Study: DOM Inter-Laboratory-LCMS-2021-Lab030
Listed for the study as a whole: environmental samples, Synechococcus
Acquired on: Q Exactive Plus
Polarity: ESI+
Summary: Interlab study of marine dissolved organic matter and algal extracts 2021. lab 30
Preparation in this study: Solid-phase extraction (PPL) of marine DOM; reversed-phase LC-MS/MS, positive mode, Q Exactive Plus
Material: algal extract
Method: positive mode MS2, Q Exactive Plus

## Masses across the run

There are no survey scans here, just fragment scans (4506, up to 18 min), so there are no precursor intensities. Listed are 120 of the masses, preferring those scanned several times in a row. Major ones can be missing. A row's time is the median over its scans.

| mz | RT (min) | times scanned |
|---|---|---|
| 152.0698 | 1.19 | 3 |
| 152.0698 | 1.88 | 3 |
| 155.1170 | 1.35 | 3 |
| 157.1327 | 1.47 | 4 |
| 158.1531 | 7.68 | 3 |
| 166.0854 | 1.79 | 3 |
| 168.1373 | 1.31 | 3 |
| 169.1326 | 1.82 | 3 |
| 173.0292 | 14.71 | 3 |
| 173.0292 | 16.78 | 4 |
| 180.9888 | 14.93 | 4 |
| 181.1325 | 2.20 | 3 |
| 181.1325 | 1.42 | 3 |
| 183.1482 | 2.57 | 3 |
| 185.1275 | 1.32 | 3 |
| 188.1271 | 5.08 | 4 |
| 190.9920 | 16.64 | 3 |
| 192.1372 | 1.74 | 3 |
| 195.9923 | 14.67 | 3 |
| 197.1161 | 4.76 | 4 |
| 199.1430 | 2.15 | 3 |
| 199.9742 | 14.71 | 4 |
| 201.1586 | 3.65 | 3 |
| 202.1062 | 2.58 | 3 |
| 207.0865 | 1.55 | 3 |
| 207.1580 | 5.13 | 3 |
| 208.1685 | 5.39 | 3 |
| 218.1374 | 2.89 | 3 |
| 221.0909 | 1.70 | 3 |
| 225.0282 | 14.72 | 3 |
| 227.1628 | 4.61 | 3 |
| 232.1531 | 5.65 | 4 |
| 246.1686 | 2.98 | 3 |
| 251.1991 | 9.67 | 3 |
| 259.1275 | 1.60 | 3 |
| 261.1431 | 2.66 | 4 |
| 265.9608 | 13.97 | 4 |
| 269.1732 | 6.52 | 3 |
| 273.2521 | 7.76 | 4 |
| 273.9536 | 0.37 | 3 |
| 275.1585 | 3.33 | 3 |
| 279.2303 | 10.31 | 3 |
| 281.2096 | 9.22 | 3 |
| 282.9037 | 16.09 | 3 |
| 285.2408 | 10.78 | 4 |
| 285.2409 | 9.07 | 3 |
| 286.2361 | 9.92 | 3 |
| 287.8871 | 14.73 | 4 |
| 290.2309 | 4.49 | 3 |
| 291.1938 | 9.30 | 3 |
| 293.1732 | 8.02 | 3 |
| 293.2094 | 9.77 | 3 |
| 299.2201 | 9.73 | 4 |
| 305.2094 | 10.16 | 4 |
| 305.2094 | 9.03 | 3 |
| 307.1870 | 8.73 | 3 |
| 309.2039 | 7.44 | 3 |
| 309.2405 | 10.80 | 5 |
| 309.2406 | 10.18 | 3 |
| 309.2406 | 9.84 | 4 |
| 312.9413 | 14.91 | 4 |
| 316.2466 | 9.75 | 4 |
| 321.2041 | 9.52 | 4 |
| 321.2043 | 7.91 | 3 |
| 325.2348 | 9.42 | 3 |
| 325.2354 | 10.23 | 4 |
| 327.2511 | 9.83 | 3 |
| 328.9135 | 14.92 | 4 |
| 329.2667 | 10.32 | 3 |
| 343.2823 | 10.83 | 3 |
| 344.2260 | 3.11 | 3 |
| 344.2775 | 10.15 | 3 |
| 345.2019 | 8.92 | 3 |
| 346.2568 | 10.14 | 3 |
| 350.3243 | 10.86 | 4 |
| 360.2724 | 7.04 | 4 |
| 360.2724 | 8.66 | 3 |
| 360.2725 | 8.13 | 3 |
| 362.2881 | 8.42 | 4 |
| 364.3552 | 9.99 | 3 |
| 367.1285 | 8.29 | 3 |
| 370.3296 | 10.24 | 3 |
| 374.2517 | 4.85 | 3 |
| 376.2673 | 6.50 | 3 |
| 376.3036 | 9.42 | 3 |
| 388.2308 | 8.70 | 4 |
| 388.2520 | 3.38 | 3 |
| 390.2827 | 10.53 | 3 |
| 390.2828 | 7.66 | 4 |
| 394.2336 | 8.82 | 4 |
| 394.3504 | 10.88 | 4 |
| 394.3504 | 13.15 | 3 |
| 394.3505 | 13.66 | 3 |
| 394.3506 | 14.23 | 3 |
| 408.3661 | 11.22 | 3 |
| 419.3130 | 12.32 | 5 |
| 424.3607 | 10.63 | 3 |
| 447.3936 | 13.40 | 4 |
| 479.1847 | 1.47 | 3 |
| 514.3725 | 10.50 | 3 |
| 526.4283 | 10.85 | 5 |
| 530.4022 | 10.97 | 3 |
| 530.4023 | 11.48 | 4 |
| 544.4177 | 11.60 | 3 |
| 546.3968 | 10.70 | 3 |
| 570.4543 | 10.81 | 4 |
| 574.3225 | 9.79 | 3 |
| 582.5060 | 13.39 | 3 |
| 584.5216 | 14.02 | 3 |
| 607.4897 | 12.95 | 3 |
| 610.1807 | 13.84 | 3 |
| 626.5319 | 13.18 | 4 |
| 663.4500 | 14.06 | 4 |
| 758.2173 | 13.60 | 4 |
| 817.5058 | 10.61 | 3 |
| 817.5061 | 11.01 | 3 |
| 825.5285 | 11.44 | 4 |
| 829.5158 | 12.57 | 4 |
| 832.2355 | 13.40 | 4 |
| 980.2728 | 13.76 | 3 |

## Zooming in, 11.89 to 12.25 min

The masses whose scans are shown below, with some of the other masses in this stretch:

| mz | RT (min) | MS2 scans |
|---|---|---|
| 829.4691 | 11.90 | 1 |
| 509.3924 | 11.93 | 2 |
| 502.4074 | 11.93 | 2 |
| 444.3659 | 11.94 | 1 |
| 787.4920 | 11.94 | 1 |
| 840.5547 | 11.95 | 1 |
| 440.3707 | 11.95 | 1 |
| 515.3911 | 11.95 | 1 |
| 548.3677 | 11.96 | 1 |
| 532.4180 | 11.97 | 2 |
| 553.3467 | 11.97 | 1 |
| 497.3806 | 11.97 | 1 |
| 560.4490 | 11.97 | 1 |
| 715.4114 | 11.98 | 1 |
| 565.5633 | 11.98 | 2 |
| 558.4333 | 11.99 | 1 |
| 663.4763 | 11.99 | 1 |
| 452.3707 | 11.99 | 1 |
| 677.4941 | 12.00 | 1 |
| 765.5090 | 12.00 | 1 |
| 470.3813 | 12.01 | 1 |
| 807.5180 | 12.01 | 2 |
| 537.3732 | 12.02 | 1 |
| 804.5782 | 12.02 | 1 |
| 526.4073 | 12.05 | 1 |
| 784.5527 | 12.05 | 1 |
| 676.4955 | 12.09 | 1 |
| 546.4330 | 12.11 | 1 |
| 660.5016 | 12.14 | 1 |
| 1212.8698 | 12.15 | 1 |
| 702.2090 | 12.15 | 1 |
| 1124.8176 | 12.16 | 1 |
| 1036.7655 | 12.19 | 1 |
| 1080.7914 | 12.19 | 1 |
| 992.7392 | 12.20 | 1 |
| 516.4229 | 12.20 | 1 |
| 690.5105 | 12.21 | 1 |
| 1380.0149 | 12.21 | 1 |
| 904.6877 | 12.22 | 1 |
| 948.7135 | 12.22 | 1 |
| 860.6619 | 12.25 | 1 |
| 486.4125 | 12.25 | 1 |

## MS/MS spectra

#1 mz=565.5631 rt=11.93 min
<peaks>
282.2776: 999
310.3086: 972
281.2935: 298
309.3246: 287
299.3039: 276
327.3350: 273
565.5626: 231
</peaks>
Likely N-[2-(hexadecanoylamino)ethyl]octadecanamide, CCCCCCCCCCCCCCCCCC(=O)NCCNC(=O)CCCCCCCCCCCCCCC or a close isomer (C36H72N2O2, [M+H]+). Likely class: Fatty Acyls.
Peaks: m/z 281.2935 C18H37N2+ | m/z 282.2776 C18H36NO+ | m/z 299.3039 C18H39N2O+ | m/z 309.3246 C20H41N2+ | m/z 310.3086 C20H40NO+ | m/z 327.3350 C20H43N2O+ | m/z 565.5626 precursor

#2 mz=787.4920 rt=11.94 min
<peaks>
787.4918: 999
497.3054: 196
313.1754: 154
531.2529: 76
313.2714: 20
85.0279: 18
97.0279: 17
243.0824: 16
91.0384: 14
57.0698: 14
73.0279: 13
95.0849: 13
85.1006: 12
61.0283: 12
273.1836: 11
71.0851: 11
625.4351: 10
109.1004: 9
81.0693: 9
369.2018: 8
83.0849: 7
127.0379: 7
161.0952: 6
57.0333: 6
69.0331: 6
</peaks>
Likely formula C43H72O11 ([M+Na]+, ion C43H72NaO11+).
Peaks: m/z 57.0698 C4H9+ | m/z 61.0283 C2H5O2+ | m/z 71.0851 C5H11+ | m/z 73.0279 C3H5O2+ | m/z 81.0693 C6H9+ | m/z 85.0279 C4H5O2+ | m/z 85.1006 C6H13+ | m/z 91.0384 C3H7O3+ | m/z 95.0849 C7H11+ | m/z 97.0279 C5H5O2+ | m/z 109.1004 C8H13+ | m/z 243.0824 C9H16NaO6+ | m/z 273.1836 C18H25O2+ | m/z 313.1754 C18H26NaO3+ | m/z 313.2714 C19H37O3+ | m/z 497.3054 C25H46NaO8+ | m/z 531.2529 C27H40NaO9+ | m/z 787.4918 precursor

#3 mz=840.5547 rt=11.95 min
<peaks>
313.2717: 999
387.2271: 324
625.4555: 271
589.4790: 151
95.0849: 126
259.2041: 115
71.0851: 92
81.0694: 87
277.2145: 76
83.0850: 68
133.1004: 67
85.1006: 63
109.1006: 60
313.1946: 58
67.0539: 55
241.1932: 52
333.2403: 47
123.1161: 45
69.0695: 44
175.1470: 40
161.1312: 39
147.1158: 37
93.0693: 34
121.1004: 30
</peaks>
Low-mass fragments fit 133.1004 C10H13+, 109.1006 C8H13+, 95.0849 C7H11+, 85.1006 C6H13+, 83.0850 C6H11+, 81.0694 C6H9+, 71.0851 C5H11+, 67.0539 C5H7+. No confident formula. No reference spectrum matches.

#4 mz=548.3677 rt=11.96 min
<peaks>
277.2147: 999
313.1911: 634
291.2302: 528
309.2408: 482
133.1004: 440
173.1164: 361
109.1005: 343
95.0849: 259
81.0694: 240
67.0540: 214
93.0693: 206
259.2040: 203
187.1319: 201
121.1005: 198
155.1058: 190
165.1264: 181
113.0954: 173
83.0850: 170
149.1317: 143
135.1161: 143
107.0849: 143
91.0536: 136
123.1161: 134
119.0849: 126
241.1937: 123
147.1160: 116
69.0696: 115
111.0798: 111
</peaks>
Best ion formula, uncertain: C28H55NO7P+. This spectrum alone may not be enough to confirm it.
Peaks: m/z 67.0540 C5H7+ | m/z 69.0696 C5H9+ | m/z 81.0694 C6H9+ | m/z 83.0850 C6H11+ | m/z 91.0536 C7H7+ | m/z 93.0693 C7H9+ | m/z 95.0849 C7H11+ | m/z 107.0849 C8H11+ | m/z 109.1005 C8H13+ | m/z 111.0798 C7H11O+ | m/z 113.0954 C7H13O+ | m/z 119.0849 C9H11+ | m/z 121.1005 C9H13+ | m/z 123.1161 C9H15+ | m/z 133.1004 C10H13+ | m/z 135.1161 C10H15+ | m/z 147.1160 C11H15+ | m/z 149.1317 C11H17+ | m/z 155.1058 C9H15O2+ | m/z 165.1264 C11H17O+ | m/z 173.1164 C9H17O3+ | m/z 187.1319 C10H19O3+ | m/z 241.1937 C18H25+ | m/z 259.2040 C18H27O+ | m/z 277.2147 C18H29O2+ | m/z 291.2302 C19H31O2+ | m/z 309.2408 C19H33O3+ | m/z 313.1911 C17H30O3P+

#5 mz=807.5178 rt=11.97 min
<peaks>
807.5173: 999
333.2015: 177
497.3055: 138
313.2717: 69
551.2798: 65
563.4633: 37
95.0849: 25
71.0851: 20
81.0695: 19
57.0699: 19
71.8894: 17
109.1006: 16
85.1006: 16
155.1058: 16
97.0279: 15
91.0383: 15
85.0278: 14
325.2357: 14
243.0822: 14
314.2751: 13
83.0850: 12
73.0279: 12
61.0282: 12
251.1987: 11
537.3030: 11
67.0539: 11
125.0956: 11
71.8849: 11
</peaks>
Best ion formula, uncertain: C43H76NaO12+.
Peaks: m/z 57.0699 C4H9+ | m/z 61.0282 C2H5O2+ | m/z 67.0539 C5H7+ | m/z 71.0851 C5H11+ | m/z 73.0279 C3H5O2+ | m/z 81.0695 C6H9+ | m/z 83.0850 C6H11+ | m/z 85.0278 C4H5O2+ | m/z 85.1006 C6H13+ | m/z 91.0383 C3H7O3+ | m/z 95.0849 C7H11+ | m/z 97.0279 C5H5O2+ | m/z 109.1006 C8H13+ | m/z 125.0956 C8H13O+ | m/z 155.1058 C9H15O2+ | m/z 243.0822 C9H16NaO6+ | m/z 251.1987 C16H27O2+ | m/z 313.2717 C19H37O3+ | m/z 325.2357 C19H33O4+ | m/z 333.2015 C18H30NaO4+ | m/z 497.3055 C25H46NaO8+ | m/z 537.3030 C29H45O9+ | m/z 551.2798 C27H44NaO10+ | m/z 563.4633 C35H63O5+ | m/z 807.5173 precursor

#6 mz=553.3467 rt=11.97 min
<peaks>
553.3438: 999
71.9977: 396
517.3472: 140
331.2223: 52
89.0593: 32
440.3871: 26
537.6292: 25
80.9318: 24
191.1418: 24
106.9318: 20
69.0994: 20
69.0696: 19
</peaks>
Composition C29H54KO7+; not identified further. Another ion of the same compound would help confirm this.

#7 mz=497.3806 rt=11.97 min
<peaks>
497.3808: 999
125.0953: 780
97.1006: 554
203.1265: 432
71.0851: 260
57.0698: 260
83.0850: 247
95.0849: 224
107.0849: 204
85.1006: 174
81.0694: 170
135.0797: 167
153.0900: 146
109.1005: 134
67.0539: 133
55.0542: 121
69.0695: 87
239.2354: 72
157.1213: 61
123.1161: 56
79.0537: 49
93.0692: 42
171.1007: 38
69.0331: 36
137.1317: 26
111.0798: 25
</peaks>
Best ion formula, uncertain: C29H53O6+.
Peaks: m/z 55.0542 C4H7+ | m/z 57.0698 C4H9+ | m/z 67.0539 C5H7+ | m/z 69.0331 C4H5O+ | m/z 69.0695 C5H9+ | m/z 71.0851 C5H11+ | m/z 79.0537 C6H7+ | m/z 81.0694 C6H9+ | m/z 83.0850 C6H11+ | m/z 85.1006 C6H13+ | m/z 93.0692 C7H9+ | m/z 95.0849 C7H11+ | m/z 97.1006 C7H13+ | m/z 107.0849 C8H11+ | m/z 109.1005 C8H13+ | m/z 123.1161 C9H15+ | m/z 125.0953 C8H13O+ | m/z 135.0797 C9H11O+ | m/z 153.0900 C9H13O2+ | m/z 157.1213 C9H17O2+ | m/z 171.1007 C9H15O3+ | m/z 203.1265 C10H19O4+ | m/z 239.2354 C16H31O+ | m/z 497.3808 precursor

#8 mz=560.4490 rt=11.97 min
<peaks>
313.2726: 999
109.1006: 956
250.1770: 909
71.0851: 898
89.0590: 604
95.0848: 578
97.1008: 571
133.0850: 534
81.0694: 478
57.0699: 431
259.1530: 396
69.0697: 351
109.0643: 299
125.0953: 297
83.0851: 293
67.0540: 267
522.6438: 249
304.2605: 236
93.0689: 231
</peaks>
Low-mass fragments fit 133.0850 C6H13O3+, 125.0953 C8H13O+, 109.1006 C8H13+, 109.0643 C7H9O+, 97.1008 C7H13+, 95.0848 C7H11+, 93.0689 C7H9+, 89.0590 C4H9O2+, 83.0851 C6H11+, 81.0694 C6H9+, 71.0851 C5H11+, 69.0697 C5H9+, 67.0540 C5H7+, 57.0699 C4H9+. Possible markers: 133.0850 (polyethylene glycol unit), 89.0590 (polyethylene glycol unit). No confident formula. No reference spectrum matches.

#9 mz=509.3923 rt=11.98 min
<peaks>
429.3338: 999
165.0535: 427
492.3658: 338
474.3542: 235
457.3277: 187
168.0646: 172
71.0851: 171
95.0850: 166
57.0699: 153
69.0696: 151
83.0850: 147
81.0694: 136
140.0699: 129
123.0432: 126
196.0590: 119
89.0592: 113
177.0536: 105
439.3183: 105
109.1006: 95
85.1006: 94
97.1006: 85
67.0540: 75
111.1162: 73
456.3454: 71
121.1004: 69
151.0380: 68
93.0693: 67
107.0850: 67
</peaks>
Likely formula C29H49NO5 ([M+NH4]+, ion C29H53N2O5+).
Peaks: m/z 57.0699 C4H9+ | m/z 67.0540 C5H7+ | m/z 69.0696 C5H9+ | m/z 71.0851 C5H11+ | m/z 81.0694 C6H9+ | m/z 83.0850 C6H11+ | m/z 85.1006 C6H13+ | m/z 93.0693 C7H9+ | m/z 95.0850 C7H11+ | m/z 97.1006 C7H13+ | m/z 107.0850 C8H11+ | m/z 109.1006 C8H13+ | m/z 111.1162 C8H15+ | m/z 121.1004 C9H13+ | m/z 123.0432 C7H7O2+ | m/z 140.0699 C7H10NO2+ | m/z 151.0380 C8H7O3+ | m/z 165.0535 C9H9O3+ | m/z 168.0646 C8H10NO3+ | m/z 177.0536 C10H9O3+ | m/z 196.0590 C9H10NO4+ | m/z 429.3338 C28H45O3+ | m/z 456.3454 C29H46NO3+ loss of 2 H2O + NH3 | m/z 474.3542 C29H48NO4+ loss of H2O + NH3 | m/z 492.3658 C29H50NO5+ loss of NH3

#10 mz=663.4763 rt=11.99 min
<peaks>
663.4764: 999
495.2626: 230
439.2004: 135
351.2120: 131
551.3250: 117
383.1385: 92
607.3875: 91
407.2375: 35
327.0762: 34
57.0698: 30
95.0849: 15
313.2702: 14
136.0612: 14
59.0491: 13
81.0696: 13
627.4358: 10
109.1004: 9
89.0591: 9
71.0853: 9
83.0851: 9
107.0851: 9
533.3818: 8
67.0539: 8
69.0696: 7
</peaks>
Likely formula C37H68O8 ([M+Na]+, ion C37H68NaO8+).

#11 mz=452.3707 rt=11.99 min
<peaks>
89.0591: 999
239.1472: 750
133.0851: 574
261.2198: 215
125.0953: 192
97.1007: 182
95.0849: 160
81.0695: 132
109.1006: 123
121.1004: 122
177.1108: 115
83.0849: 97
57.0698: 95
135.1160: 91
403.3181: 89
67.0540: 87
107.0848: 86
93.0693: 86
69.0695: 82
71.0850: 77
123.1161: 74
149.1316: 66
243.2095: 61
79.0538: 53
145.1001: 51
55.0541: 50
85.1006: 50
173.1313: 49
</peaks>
Best ion formula, uncertain: C27H50NO4+. Another ion of the same compound would help confirm this.
Peaks: m/z 55.0541 C4H7+ | m/z 57.0698 C4H9+ | m/z 67.0540 C5H7+ | m/z 69.0695 C5H9+ | m/z 71.0850 C5H11+ | m/z 79.0538 C6H7+ | m/z 81.0695 C6H9+ | m/z 83.0849 C6H11+ | m/z 85.1006 C6H13+ | m/z 93.0693 C7H9+ | m/z 95.0849 C7H11+ | m/z 97.1007 C7H13+ | m/z 107.0848 C8H11+ | m/z 109.1006 C8H13+ | m/z 121.1004 C9H13+ | m/z 123.1161 C9H15+ | m/z 125.0953 C8H13O+ | m/z 135.1160 C10H15+ | m/z 145.1001 C11H13+ | m/z 149.1316 C11H17+ | m/z 173.1313 C13H17+ | m/z 243.2095 C18H27+ | m/z 261.2198 C18H29O+ loss of C9H21NO3 | m/z 403.3181 C26H43O3+

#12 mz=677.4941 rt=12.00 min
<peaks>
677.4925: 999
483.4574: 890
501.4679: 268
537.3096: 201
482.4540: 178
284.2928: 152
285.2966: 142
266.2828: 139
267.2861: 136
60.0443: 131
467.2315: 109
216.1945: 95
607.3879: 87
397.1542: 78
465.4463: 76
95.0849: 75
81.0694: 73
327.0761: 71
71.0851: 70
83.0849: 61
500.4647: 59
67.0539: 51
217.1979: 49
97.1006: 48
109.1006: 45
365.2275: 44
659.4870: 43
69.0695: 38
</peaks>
Low-mass fragments fit 109.1006 C8H13+, 97.1006 C7H13+, 95.0849 C7H11+, 83.0849 C6H11+, 81.0694 C6H9+, 71.0851 C5H11+, 67.0539 C5H7+, 60.0443 C2H6NO+. No confident formula. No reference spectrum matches.

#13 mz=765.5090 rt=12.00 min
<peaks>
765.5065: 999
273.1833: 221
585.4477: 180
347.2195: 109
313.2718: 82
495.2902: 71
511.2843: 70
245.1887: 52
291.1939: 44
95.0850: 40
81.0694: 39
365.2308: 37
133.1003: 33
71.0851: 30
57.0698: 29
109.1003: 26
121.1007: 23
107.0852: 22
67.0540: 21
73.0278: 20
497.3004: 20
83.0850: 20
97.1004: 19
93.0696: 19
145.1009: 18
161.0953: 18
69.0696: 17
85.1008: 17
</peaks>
Elutes with scan 2, and the two masses fit one molecule, C43H72O11, as [M+Na]+ there and [M+H]+ here. So this ion is probably C43H73O11+.
Peaks: m/z 57.0698 C4H9+ | m/z 67.0540 C5H7+ | m/z 69.0696 C5H9+ | m/z 71.0851 C5H11+ | m/z 73.0278 C3H5O2+ | m/z 81.0694 C6H9+ | m/z 83.0850 C6H11+ | m/z 85.1008 C6H13+ | m/z 93.0696 C7H9+ | m/z 95.0850 C7H11+ | m/z 97.1004 C7H13+ | m/z 107.0852 C8H11+ | m/z 109.1003 C8H13+ | m/z 121.1007 C9H13+ | m/z 133.1003 C10H13+ | m/z 145.1009 C11H13+ | m/z 161.0953 C11H13O+ | m/z 245.1887 C17H25O+ | m/z 273.1833 C18H25O2+ | m/z 291.1939 C18H27O3+ | m/z 313.2718 C19H37O3+ | m/z 347.2195 C21H31O4+ | m/z 365.2308 C21H33O5+ | m/z 585.4477 C37H61O5+ loss of C6H12O6 | m/z 765.5065 precursor

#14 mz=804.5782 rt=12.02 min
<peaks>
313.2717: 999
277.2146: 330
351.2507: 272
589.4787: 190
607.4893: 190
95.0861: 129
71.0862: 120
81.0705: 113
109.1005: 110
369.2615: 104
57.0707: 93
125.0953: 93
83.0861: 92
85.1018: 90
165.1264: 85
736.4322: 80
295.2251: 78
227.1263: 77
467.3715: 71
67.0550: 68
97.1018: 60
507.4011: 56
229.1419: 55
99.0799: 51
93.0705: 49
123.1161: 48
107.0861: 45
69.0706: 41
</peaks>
Low-mass fragments fit 165.1264 C11H17O+, 125.0953 C8H13O+, 109.1005 C8H13+, 99.0799 C6H11O+. No confident formula. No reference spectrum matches.

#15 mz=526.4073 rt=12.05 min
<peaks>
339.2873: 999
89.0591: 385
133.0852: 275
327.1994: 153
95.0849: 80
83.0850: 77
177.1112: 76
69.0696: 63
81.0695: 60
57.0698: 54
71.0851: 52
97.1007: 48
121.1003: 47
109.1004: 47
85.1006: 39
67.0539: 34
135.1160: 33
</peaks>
Formula candidates: C30H56NO6+ 0.88. Assuming C30H56NO6+: assigned product ions: 339.2873 C21H39O3+, 121.1003 C9H13+, 109.1004 C8H13+, 97.1007 C7H13+, 95.0849 C7H11+, 83.0850 C6H11+, 81.0695 C6H9+, 71.0851 C5H11+, 69.0696 C5H9+, 57.0698 C4H9+. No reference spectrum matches.

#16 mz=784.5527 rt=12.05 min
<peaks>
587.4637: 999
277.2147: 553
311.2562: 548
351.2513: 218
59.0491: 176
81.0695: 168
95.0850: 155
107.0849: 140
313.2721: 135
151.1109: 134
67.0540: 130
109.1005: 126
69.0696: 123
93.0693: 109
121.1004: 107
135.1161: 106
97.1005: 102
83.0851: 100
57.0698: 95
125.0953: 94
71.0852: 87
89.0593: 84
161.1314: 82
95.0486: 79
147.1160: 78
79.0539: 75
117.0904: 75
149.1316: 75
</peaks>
Best ion formula, uncertain: C43H78NO11+. This spectrum alone may not be enough to confirm it.
Peaks: m/z 57.0698 C4H9+ | m/z 59.0491 C3H7O+ | m/z 67.0540 C5H7+ | m/z 69.0696 C5H9+ | m/z 71.0852 C5H11+ | m/z 79.0539 C6H7+ | m/z 81.0695 C6H9+ | m/z 83.0851 C6H11+ | m/z 93.0693 C7H9+ | m/z 95.0486 C6H7O+ | m/z 95.0850 C7H11+ | m/z 97.1005 C7H13+ | m/z 107.0849 C8H11+ | m/z 109.1005 C8H13+ | m/z 117.0904 C6H13O2+ | m/z 121.1004 C9H13+ | m/z 125.0953 C8H13O+ | m/z 135.1161 C10H15+ | m/z 147.1160 C11H15+ | m/z 149.1316 C11H17+ | m/z 151.1109 C10H15O+ | m/z 161.1314 C12H17+ | m/z 277.2147 C18H29O2+ | m/z 311.2562 C19H35O3+ | m/z 313.2721 C19H37O3+ | m/z 351.2513 C21H35O4+ | m/z 587.4637 C37H63O5+ loss of C6H15NO6

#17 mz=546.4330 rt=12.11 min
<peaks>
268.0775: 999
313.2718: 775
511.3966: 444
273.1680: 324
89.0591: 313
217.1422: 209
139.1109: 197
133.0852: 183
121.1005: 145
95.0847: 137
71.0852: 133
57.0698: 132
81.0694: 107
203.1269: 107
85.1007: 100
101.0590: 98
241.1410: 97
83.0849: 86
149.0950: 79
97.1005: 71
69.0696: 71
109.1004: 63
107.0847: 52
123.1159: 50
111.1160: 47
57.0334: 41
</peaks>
Composition C30H60NO7+; not identified further. Likely class: Glycerolipids.
Peaks: m/z 57.0334 C3H5O+ | m/z 57.0698 C4H9+ | m/z 69.0696 C5H9+ | m/z 71.0852 C5H11+ | m/z 81.0694 C6H9+ | m/z 83.0849 C6H11+ | m/z 85.1007 C6H13+ | m/z 95.0847 C7H11+ | m/z 97.1005 C7H13+ | m/z 101.0590 C5H9O2+ | m/z 107.0847 C8H11+ | m/z 109.1004 C8H13+ | m/z 111.1160 C8H15+ | m/z 121.1005 C9H13+ | m/z 123.1159 C9H15+ | m/z 139.1109 C9H15O+ | m/z 149.0950 C10H13O+ | m/z 203.1269 C10H19O4+ | m/z 217.1422 C11H21O4+ | m/z 273.1680 C14H25O5+ | m/z 313.2718 C19H37O3+ | m/z 511.3966 C30H55O6+ loss of H2O + NH3

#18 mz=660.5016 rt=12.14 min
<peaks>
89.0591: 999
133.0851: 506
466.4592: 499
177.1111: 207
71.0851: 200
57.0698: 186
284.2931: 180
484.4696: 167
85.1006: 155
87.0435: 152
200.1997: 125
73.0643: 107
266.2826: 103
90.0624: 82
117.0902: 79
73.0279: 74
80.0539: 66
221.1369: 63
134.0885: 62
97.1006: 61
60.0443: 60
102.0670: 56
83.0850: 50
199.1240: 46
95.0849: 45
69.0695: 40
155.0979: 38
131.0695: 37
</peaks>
Neutral losses: C6H8O6 to 484.4696. Formula candidates: C36H70NO9+ 0.81. If right, neutral C36H69NO9, [M+H]+. Assuming C36H70NO9+: assigned product ions: 484.4696 C30H62NO3+, 466.4592 C30H60NO2+, 284.2931 C18H38NO+, 266.2826 C18H36N+, 200.1997 C12H26NO+, 117.0902 C6H13O2+, 97.1006 C7H13+, 95.0849 C7H11+, 87.0435 C4H7O2+, 85.1006 C6H13+, 83.0850 C6H11+, 73.0643 C4H9O+, 73.0279 C3H5O2+, 71.0851 C5H11+, 69.0695 C5H9+, 60.0443 C2H6NO+, 57.0698 C4H9+. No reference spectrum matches.

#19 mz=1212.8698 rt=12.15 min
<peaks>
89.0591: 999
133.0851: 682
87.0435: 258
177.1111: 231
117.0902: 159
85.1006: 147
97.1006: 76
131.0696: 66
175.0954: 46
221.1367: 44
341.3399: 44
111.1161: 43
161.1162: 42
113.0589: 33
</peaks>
Likely formula C60H122O22 ([M+NH4]+, ion C60H126NO22+).
Peaks: m/z 85.1006 C6H13+ | m/z 87.0435 C4H7O2+ | m/z 89.0591 C4H9O2+ | m/z 97.1006 C7H13+ | m/z 111.1161 C8H15+ | m/z 117.0902 C6H13O2+ | m/z 131.0696 C6H11O3+ | m/z 133.0851 C6H13O3+ | m/z 161.1162 C8H17O3+ | m/z 175.0954 C8H15O4+ | m/z 177.1111 C8H17O4+ | m/z 221.1367 C10H21O5+ | m/z 341.3399 C22H45O2+
Chance of each structure for C60H122O22 [M+NH4]+: 0.42 CCCCCCCCCCCCCCCCCCOCCOCCOCCOCCOCCOCCOCCOCCOCCOCCOCCOCCOCCOCCOCCOCCOCCOCCOCCOCCOCCO | 0.58 not listed

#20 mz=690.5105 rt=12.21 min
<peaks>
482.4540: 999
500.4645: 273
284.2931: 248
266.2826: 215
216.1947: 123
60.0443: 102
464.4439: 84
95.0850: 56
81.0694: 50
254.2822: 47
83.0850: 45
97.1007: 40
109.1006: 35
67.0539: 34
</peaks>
Likely the lipid HexCer 31:1;O4 (C37H71NO10, [M+H]+).
Peaks: m/z 60.0443 C2H6NO+ | m/z 81.0694 C6H9+ | m/z 83.0850 C6H11+ | m/z 95.0850 C7H11+ | m/z 216.1947 C12H26NO2+ | m/z 254.2822 C17H36N+ | m/z 266.2826 C18H36N+ | m/z 284.2931 C18H38NO+ | m/z 464.4439 C30H58NO2+ | m/z 482.4540 C30H60NO3+ | m/z 500.4645 C30H62NO4+ loss of C7H10O6

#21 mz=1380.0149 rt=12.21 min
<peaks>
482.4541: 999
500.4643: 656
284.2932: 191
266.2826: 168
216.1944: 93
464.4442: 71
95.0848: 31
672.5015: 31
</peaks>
Appears at about the same time as scan 20, and the two masses fit one molecule, C37H71NO10, as [M+H]+ there and [2M+H]+ here. Likely the lipid HexCer 31:1;O4 (C37H71NO10, [2M+H]+). Another ion of the same compound would help confirm this.
Peaks: m/z 216.1944 C12H26NO2+ | m/z 266.2826 C18H36N+ | m/z 284.2932 C18H38NO+ | m/z 464.4442 C30H58NO2+ | m/z 482.4541 C30H60NO3+ | m/z 500.4643 C30H62NO4+

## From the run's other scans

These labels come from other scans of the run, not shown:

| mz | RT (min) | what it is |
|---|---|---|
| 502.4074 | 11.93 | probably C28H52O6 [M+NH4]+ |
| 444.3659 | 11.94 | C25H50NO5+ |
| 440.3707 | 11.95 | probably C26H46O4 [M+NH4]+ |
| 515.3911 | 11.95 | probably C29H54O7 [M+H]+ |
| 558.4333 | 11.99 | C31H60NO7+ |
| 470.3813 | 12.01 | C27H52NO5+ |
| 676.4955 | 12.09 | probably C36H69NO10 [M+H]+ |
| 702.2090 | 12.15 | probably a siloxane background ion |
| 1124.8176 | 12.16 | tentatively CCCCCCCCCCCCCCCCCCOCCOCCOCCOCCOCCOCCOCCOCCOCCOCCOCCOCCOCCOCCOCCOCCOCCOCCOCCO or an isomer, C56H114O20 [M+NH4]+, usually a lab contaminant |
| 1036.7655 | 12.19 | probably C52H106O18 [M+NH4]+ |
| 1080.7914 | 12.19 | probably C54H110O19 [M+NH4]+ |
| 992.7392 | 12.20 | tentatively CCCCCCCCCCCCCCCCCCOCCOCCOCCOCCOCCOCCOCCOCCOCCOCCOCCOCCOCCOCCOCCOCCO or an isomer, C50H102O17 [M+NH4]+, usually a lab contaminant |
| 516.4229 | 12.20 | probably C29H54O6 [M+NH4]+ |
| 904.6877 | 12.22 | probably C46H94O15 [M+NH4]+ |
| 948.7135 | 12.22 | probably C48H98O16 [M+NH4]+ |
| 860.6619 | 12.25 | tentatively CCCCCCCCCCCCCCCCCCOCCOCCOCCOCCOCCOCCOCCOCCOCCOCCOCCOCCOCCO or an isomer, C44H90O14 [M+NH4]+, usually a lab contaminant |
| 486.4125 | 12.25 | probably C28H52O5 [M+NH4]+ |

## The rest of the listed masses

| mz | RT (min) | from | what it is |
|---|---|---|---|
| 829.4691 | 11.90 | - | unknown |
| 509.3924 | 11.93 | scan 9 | probably C29H49NO5 [M+NH4]+ |
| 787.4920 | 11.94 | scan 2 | probably C43H72O11 [M+Na]+ |
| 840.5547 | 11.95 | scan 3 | unknown |
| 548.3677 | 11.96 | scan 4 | tentatively C28H55NO7P+ |
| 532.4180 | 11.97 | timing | probably [M+NH4]+ of the molecule that gives 515.3911 (C29H54O7) |
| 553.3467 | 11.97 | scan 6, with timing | probably [M+K]+ of the molecule that gives 515.3911 (C29H54O7) |
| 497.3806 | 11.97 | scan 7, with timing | probably [M+H-H2O]+ of the molecule that gives 515.3911 (C29H54O7) |
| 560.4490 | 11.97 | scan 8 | unknown |
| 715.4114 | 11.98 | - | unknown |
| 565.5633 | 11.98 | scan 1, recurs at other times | likely N-[2-(hexadecanoylamino)ethyl]octadecanamide or an isomer, C36H72N2O2 [M+H]+, usually a lab contaminant (perhaps background, or a peak's tail) |
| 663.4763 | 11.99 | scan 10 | probably C37H68O8 [M+Na]+ |
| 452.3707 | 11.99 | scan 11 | tentatively C27H50NO4+ |
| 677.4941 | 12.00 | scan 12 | unknown |
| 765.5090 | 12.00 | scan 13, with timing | probably [M+H]+ of the molecule that gives 787.4920 (C43H72O11) |
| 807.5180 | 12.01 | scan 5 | tentatively C43H76NaO12+ |
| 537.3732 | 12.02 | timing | probably [M+Na]+ of the molecule that gives 515.3911 (C29H54O7) |
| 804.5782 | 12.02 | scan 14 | unknown |
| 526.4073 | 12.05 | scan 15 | unknown |
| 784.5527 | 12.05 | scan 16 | tentatively C43H78NO11+ |
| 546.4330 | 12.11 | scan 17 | C30H60NO7+ |
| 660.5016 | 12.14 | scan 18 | unknown |
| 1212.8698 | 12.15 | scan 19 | probably C60H122O22 [M+NH4]+ |
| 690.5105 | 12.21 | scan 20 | likely HexCer 31:1;O4, C37H71NO10 [M+H]+ |
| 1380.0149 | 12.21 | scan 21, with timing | probably [2M+H]+ of the molecule that gives 690.5105 (likely HexCer 31:1;O4) |

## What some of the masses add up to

- At 11.94 min, 2 masses probably come from one molecule, C43H72O11: 787.4920 [M+Na]+ and 765.5090 [M+H]+.
- At 11.95 min, 5 masses probably come from one molecule, C29H54O7: 515.3911 [M+H]+, 537.3732 [M+Na]+, 532.4180 [M+NH4]+, 553.3467 [M+K]+ and 497.3806 [M+H-H2O]+.
- At 12.21 min, 2 masses probably come from one molecule, likely HexCer 31:1;O4 (C37H71NO10): 690.5105 [M+H]+ and 1380.0149 [2M+H]+.